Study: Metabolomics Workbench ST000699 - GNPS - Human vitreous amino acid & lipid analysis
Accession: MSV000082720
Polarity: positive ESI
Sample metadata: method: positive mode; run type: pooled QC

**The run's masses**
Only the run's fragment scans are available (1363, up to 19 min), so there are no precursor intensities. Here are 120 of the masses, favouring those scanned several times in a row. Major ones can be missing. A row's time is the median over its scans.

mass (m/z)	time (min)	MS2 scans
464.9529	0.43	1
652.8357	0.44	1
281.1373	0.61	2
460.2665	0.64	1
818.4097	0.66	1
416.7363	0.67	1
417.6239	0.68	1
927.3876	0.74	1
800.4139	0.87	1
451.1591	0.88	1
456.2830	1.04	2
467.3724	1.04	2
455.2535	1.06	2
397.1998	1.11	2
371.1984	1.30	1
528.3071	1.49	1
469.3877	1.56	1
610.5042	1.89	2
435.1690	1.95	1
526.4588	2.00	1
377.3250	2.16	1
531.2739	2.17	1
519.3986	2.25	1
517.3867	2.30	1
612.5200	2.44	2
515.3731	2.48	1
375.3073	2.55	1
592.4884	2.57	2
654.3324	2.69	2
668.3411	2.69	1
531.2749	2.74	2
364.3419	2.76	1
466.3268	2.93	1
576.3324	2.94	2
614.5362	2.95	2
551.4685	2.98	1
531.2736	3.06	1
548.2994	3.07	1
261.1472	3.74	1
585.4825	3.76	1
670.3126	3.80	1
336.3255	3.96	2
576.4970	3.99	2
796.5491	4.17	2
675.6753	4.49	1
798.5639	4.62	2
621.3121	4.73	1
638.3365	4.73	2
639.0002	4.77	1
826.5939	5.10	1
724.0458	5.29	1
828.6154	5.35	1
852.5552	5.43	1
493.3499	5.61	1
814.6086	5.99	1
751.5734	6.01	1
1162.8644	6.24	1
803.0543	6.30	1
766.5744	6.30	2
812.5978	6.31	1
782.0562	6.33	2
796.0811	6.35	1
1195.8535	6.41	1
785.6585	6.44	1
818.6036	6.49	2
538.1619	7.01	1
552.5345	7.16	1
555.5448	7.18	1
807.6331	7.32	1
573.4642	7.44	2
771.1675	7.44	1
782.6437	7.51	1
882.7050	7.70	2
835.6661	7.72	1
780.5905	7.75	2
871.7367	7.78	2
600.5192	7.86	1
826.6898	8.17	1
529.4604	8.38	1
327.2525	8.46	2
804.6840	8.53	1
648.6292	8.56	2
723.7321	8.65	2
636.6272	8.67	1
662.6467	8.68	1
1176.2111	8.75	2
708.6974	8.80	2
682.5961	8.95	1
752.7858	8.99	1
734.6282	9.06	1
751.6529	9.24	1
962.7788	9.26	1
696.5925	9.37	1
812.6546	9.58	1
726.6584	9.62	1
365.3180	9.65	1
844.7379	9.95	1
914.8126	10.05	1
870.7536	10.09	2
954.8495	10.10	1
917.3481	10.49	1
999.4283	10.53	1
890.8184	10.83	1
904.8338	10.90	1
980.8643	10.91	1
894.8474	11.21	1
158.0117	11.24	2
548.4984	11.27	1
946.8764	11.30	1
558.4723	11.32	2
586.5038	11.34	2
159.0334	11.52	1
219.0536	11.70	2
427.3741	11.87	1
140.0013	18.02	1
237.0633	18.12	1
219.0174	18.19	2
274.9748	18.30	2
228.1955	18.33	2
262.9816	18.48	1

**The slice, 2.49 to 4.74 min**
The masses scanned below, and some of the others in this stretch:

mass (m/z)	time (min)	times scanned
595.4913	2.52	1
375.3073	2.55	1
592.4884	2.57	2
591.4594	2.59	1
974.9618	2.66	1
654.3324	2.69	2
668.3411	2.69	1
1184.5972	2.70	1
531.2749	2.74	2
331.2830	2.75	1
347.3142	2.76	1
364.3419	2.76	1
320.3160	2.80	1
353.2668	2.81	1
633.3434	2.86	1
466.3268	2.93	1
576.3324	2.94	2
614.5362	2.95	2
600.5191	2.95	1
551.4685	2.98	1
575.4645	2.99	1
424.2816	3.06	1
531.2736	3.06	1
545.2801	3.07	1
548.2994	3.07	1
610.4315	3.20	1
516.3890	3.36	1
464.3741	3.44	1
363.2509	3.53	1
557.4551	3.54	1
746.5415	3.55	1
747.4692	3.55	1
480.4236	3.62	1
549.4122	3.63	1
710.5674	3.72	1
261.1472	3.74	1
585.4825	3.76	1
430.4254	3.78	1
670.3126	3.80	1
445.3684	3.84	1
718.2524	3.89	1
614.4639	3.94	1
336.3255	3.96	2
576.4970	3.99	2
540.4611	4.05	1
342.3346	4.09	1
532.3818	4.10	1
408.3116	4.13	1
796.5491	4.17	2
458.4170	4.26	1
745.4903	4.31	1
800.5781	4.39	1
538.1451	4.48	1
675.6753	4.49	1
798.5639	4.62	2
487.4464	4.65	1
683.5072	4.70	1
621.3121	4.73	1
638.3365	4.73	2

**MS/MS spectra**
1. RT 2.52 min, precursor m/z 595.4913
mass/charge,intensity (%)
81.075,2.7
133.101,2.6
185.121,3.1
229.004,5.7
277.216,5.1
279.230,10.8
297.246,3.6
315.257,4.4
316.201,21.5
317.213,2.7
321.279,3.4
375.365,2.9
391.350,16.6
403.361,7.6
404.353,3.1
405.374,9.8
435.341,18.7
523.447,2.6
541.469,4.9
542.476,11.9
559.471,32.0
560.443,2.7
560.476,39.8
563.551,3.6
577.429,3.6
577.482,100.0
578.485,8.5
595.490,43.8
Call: Likely formula C36H66O6 ([M+H]+, ion C36H67O6+). A better scan would help confirm this. Estimated probability 0.76.
Peak assignments: 277.216: C18H29O2+; 405.374: C27H49O2+; 559.471: C36H63O4+; 577.482: C36H65O5+; 595.490: C36H67O6+ (precursor)
Possible structures for C36H66O6 [M+H]+ (probability): CCCCCCC(O)CC=CCCCCCCC(C(=O)O)C(=CCC(O)CCCCCC)CCCCCCCC(=O)O, p=0.15; CCCCCCC(O)CC=CCCCCCCC(C(=O)O)C(=CCCCCCCCCO)CCCCCCCC(=O)O, p=0.06; not listed, p=0.79

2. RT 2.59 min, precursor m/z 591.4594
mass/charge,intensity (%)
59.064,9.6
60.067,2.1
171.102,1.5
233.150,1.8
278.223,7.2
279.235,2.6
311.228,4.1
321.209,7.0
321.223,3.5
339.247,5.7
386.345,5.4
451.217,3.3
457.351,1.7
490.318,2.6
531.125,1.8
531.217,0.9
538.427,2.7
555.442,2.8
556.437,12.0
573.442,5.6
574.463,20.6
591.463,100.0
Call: Losses from the precursor: 2 H2O to 555.442. Fragments with one fitting formula: 171.102 C9H15O3+. No confident formula. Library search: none.

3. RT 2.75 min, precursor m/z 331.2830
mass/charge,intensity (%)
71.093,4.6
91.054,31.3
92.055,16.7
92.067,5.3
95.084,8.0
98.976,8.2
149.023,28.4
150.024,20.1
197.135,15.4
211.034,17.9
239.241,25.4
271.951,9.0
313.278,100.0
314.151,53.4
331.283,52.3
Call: The ion is C19H39O4+.

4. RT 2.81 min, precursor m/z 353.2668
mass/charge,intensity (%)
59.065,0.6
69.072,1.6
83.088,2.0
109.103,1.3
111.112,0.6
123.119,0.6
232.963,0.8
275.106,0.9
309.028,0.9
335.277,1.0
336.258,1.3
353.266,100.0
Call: The ion is C19H38NaO4+. Another ion of the same compound would help confirm this.

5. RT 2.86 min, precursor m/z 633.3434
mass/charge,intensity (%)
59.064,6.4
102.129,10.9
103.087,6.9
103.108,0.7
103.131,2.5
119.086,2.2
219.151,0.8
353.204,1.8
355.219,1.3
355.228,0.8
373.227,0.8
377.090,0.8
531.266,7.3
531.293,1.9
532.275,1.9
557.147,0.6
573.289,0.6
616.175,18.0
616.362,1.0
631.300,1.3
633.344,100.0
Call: Fragments with one fitting formula: 119.086 C9H11+, 103.087 C4H11N2O+. No confident formula. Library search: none.

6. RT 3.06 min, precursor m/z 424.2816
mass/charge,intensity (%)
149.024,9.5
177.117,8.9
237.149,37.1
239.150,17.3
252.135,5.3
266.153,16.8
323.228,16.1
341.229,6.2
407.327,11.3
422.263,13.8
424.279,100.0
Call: Candidate ion formulas, none certain: C20H43NO6P+, score 0.34. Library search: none.

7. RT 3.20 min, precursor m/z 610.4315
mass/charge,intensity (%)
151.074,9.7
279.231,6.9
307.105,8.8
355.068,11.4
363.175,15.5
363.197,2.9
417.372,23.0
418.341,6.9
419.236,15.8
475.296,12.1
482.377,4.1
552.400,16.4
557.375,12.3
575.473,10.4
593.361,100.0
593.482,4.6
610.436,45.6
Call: Likely formula C34H56O8 ([M+NH4]+, ion C34H60NO8+). Much of the strong signal is not assigned to this ion.

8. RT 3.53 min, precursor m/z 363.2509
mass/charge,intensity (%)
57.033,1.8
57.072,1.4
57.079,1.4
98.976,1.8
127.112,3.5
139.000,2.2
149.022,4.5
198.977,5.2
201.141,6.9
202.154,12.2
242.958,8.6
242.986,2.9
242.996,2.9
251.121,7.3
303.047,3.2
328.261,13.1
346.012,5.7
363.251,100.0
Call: The ion is C20H36NaO4+. Another ion of the same compound would help confirm this.

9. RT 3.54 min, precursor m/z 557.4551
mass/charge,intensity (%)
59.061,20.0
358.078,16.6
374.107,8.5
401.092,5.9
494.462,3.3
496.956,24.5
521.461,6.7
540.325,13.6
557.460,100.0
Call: Ion formula probably C36H61O4+. Another ion of the same compound would help confirm this.

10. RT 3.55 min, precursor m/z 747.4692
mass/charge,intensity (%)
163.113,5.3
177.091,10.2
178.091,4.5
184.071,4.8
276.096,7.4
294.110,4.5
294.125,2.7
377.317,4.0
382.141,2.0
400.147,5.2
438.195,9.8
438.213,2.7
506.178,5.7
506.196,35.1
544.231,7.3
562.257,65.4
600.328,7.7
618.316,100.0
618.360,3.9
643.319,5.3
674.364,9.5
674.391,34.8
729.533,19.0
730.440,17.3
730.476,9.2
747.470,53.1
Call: Fragments with one fitting formula: 163.113 C11H15O+. Candidate ion formulas, none certain: C43H63N4O7+, score 0.16. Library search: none.

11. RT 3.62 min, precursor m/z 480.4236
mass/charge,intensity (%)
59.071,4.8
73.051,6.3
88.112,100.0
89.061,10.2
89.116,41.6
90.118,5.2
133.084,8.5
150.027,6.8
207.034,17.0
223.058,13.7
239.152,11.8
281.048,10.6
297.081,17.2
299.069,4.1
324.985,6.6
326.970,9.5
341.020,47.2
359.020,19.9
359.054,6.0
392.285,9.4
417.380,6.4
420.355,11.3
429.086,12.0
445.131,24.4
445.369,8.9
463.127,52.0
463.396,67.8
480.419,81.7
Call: Losses from the precursor: NH3 to 463.396. Fragments with one fitting formula: 89.061 C4H9O2+, 88.112 C5H14N+. No confident formula. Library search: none.

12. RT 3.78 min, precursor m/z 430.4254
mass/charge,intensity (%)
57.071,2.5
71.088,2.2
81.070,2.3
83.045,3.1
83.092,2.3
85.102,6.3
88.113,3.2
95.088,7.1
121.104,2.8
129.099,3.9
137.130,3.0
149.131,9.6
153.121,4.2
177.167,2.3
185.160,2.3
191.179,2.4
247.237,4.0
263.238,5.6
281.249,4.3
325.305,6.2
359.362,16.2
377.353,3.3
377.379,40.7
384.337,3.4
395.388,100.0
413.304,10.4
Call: Losses from the precursor: H2O + NH3 to 395.388. Fragments with one fitting formula: 85.102 C6H13+. Candidate ion formulas, none certain: C26H56NO3+, score 0.40. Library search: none.

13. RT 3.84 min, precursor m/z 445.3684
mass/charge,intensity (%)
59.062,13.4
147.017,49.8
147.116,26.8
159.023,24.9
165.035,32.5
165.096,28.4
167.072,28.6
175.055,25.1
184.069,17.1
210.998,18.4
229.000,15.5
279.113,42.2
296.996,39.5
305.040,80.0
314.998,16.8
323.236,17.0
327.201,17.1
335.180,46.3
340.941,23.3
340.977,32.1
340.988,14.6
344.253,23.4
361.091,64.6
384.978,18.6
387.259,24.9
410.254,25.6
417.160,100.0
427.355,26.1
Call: Ion formula probably C29H49O3+.

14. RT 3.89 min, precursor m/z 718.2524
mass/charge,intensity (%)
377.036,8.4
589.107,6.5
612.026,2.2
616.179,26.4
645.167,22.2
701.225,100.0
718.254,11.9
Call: Losses from the precursor: NH3 to 701.225. Candidate ion formulas, none certain: C31H44NO18+, score 0.41. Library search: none.

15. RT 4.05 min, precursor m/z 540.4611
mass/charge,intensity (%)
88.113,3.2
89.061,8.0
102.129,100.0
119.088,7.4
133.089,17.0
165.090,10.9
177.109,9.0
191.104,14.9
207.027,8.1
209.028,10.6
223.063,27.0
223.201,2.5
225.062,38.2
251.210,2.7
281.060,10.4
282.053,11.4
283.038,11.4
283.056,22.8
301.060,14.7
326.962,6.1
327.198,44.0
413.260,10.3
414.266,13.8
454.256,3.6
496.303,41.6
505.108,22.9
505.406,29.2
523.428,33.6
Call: Fragments with one fitting formula: 102.129 C6H16N+, 89.061 C4H9O2+. No confident formula. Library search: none.

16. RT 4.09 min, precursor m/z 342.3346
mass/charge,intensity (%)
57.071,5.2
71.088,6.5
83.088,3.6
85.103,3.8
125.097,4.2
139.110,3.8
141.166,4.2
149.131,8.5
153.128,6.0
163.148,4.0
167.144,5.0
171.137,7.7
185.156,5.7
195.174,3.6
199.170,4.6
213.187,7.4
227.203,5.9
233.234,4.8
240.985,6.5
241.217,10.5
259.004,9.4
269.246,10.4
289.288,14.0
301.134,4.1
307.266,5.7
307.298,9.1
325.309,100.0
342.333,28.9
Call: Ion formula probably C21H44NO2+. Estimated probability 0.60.
Peak assignments: 57.071: C4H9+; 153.128: C10H17O+; 167.144: C11H19O+; 199.170: C12H23O2+; 241.217: C15H29O2+; 269.246: C17H33O2+; 289.288: C21H37+; 325.309: C21H41O2+

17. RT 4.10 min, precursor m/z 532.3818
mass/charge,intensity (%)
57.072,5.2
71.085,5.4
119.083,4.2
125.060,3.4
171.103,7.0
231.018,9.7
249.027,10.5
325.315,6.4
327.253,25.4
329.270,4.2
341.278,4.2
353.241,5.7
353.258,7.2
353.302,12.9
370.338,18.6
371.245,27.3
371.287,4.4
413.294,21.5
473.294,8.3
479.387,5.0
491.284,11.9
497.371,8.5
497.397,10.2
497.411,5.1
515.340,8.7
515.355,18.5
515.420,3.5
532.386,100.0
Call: Losses from the precursor: NH3 to 515.355. Fragments with one fitting formula: 71.085 C5H11+. No confident formula. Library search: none.

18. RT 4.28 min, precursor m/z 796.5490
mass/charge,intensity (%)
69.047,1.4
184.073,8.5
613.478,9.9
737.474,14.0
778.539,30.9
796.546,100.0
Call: Ion formula probably C44H79NO9P+. Estimated probability 0.58.
Peak assignments: 184.073: C5H15NO4P+; 737.474: C41H70O9P+; 778.539: C44H77NO8P+; 796.546: C44H79NO9P+ (precursor)

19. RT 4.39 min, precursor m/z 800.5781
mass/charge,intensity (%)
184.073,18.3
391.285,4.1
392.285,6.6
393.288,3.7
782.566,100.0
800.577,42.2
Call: A weak lead: PC 36:3;O, C44H82NO9P, [M+H]+. Estimated probability 0.62.
Peak assignments: 184.073: C5H15NO4P+; 391.285: C24H39O4+; 782.566: C44H81NO8P+; 800.577: C44H83NO9P+ (precursor)

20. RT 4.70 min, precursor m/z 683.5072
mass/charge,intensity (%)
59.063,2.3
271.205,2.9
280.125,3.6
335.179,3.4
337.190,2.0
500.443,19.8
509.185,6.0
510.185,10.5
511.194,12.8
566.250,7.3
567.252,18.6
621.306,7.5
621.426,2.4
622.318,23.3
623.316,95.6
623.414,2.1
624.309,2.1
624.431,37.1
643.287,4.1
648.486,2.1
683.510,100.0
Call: Ion formula probably C36H73N2NaO6P+.

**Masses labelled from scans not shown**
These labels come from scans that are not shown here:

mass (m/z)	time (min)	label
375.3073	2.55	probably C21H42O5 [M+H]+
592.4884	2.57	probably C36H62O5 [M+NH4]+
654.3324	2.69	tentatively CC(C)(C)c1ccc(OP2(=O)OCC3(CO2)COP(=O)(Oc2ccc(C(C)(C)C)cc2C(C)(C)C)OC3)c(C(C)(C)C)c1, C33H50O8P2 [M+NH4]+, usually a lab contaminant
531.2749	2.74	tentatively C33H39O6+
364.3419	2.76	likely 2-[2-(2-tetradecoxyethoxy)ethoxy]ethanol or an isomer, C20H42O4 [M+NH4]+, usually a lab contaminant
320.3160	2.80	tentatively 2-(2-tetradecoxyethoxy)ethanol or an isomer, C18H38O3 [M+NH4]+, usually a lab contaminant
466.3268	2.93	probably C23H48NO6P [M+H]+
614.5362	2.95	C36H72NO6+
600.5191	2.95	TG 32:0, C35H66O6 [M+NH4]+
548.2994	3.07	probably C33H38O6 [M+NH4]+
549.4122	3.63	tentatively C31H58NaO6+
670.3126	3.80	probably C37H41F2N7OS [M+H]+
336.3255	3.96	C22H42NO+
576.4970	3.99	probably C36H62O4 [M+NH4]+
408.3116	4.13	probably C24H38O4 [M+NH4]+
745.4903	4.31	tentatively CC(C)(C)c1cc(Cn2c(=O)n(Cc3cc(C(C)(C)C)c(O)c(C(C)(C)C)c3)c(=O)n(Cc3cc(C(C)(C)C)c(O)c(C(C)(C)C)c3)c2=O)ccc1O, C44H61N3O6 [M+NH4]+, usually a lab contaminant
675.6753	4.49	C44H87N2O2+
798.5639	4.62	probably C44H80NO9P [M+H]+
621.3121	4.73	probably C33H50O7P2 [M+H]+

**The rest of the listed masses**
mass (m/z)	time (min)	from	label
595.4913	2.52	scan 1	probably C36H66O6 [M+H]+
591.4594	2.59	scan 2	unassigned
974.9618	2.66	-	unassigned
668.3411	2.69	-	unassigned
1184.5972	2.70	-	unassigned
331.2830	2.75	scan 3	probably C19H39O4+
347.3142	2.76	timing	probably [M+H]+ of the molecule that gives 364.3419 (likely 2-[2-(2-tetradecoxyethoxy)ethoxy]ethanol or an isomer), usually a lab contaminant
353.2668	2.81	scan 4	probably C19H38NaO4+
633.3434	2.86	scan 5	unassigned
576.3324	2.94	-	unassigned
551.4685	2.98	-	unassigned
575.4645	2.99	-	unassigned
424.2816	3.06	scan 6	unassigned
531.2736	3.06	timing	probably [M+H]+ of the molecule that gives 548.2994 (C33H38O6)
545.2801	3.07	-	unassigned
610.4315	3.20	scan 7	probably C34H56O8 [M+NH4]+ (the spectrum may be mixed)
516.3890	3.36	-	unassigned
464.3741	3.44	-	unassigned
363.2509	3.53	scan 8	probably C20H36NaO4+
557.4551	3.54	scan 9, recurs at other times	tentatively C36H61O4+ (perhaps background, or a peak's tail)
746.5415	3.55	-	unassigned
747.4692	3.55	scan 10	unassigned
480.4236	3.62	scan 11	unassigned
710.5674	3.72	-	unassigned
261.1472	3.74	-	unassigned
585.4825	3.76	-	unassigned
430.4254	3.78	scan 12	unassigned
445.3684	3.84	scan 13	tentatively C29H49O3+
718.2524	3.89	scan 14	unassigned
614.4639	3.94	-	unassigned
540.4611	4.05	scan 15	unassigned
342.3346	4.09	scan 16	tentatively C21H44NO2+
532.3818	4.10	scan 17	unassigned
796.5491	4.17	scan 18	tentatively C44H79NO9P+
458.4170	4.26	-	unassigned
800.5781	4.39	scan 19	tentatively PC 36:3;O, C44H82NO9P [M+H]+
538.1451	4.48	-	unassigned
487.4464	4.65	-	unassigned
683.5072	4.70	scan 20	tentatively C36H73N2NaO6P+
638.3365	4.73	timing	probably [M+NH4]+ of the molecule that gives 621.3121 (C33H50O7P2)

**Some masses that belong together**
- At 2.76 min, 2 masses probably come from one molecule, likely 2-[2-(2-tetradecoxyethoxy)ethoxy]ethanol or an isomer (C20H42O4), usually a lab contaminant: 364.3419 [M+NH4]+ and 347.3142 [M+H]+.
- At 3.07 min, 2 masses probably come from one molecule, C33H38O6: 548.2994 [M+NH4]+ and 531.2736 [M+H]+.
- At 4.73 min, 2 masses probably come from one molecule, C33H50O7P2: 621.3121 [M+H]+ and 638.3365 [M+NH4]+.